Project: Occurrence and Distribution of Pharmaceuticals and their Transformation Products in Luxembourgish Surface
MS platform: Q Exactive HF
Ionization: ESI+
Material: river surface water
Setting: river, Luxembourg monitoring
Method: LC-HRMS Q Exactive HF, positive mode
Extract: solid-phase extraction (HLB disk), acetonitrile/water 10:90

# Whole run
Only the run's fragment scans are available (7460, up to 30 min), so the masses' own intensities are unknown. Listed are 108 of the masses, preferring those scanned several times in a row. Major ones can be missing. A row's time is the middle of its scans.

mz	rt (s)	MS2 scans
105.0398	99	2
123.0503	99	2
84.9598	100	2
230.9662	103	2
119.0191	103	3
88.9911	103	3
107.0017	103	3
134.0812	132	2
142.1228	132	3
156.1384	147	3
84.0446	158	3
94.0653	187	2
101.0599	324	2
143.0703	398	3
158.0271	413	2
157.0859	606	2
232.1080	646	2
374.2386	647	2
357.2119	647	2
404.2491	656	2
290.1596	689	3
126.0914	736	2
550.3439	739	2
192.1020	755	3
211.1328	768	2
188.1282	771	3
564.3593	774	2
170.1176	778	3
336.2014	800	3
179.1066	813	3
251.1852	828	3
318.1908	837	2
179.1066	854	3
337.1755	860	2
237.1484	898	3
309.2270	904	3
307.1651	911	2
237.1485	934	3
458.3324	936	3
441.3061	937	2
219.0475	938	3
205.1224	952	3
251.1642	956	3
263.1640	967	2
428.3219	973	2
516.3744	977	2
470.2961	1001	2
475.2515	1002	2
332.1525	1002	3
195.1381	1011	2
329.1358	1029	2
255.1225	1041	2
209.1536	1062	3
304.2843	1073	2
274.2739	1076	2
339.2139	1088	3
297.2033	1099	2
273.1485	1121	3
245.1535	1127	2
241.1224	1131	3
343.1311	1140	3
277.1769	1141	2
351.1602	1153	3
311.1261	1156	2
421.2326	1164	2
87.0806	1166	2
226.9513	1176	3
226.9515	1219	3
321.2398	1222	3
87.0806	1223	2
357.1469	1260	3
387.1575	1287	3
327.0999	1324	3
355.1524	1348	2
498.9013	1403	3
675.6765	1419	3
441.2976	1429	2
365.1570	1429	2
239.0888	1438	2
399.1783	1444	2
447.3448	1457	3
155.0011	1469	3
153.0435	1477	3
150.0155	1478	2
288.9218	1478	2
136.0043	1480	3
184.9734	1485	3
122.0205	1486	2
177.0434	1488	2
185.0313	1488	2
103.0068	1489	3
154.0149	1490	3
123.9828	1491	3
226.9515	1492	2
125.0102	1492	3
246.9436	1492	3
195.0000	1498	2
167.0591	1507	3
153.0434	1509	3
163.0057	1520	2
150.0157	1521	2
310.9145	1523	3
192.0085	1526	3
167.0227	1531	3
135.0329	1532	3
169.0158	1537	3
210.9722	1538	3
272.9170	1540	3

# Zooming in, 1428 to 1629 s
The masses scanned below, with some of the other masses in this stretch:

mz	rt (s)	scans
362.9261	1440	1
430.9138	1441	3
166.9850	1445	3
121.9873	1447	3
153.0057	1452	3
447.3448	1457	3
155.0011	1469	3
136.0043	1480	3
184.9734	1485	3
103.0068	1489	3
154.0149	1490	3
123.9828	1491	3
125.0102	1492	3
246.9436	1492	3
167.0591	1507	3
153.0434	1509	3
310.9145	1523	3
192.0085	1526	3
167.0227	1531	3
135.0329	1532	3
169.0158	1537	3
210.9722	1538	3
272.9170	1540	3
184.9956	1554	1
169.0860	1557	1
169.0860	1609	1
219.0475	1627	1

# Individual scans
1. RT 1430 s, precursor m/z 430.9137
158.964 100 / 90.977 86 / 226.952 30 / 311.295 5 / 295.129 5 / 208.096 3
Reads as salt cluster ion.

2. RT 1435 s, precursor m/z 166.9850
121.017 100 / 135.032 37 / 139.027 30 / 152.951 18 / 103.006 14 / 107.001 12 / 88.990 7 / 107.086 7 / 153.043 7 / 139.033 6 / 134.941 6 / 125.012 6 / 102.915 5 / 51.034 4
Reads as inorganic or metal-containing ion. This scan alone may not settle the call.

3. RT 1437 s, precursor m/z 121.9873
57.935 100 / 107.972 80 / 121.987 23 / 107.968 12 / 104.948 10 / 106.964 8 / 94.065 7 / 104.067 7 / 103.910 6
Reads as inorganic or metal-containing ion.

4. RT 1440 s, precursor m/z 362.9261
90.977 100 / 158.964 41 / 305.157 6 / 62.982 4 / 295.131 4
Reads as salt cluster ion.

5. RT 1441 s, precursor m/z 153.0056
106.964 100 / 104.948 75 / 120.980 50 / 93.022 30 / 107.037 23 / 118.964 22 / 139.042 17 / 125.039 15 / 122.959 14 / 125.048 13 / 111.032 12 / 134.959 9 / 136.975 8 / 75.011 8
Reads as inorganic or metal-containing ion.

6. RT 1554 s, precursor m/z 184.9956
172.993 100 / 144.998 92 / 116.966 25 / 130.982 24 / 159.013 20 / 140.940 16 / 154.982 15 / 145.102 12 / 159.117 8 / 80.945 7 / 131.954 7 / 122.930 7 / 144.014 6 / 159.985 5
No confident match or formula.

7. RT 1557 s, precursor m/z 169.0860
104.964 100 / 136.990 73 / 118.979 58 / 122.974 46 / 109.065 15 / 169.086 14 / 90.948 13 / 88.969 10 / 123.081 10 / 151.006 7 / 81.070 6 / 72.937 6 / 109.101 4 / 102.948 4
Tentative composition C9H13O3+. The call may need more than this one scan. Much of the strong signal is not assigned to this ion.

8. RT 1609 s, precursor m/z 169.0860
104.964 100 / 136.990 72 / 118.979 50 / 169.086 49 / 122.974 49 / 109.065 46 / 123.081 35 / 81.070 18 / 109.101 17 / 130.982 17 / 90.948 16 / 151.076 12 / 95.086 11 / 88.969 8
C9H13O3+; most likely C9H12O3 as [M+H]+. No structure assigned. Much of the strong signal is not assigned to this ion.

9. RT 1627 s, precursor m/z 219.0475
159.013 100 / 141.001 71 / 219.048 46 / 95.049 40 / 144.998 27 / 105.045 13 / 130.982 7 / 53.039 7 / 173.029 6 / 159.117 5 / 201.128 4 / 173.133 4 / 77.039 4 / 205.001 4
Ion formula C12H11O2S+; adduct and structure open.

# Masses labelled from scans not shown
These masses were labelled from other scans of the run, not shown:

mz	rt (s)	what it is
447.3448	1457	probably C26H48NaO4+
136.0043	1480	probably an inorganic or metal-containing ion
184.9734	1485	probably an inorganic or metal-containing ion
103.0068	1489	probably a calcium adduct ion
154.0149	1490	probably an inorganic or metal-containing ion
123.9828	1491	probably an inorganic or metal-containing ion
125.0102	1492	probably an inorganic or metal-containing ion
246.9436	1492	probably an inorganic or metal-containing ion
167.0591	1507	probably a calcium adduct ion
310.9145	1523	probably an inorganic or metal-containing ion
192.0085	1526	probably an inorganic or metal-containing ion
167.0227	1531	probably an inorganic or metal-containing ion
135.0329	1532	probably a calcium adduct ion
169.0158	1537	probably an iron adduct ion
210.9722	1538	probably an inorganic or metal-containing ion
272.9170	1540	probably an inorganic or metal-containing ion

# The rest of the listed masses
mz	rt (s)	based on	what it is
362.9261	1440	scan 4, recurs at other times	probably a salt cluster ion (perhaps background, or a peak's tail)
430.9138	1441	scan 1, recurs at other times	probably a salt cluster ion (perhaps background, or a peak's tail)
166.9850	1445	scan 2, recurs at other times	probably an inorganic or metal-containing ion (perhaps background, or a peak's tail)
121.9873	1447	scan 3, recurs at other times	probably an inorganic or metal-containing ion (perhaps background, or a peak's tail)
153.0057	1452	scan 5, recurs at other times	probably an inorganic or metal-containing ion (perhaps background, or a peak's tail)
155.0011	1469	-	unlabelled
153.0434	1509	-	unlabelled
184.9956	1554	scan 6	unlabelled
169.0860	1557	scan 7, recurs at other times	tentatively C9H13O3+ (the spectrum may be mixed) (perhaps background, or a peak's tail)
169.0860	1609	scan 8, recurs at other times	probably C9H12O3 [M+H]+ (the spectrum may be mixed) (perhaps background, or a peak's tail)
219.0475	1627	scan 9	probably C12H11O2S+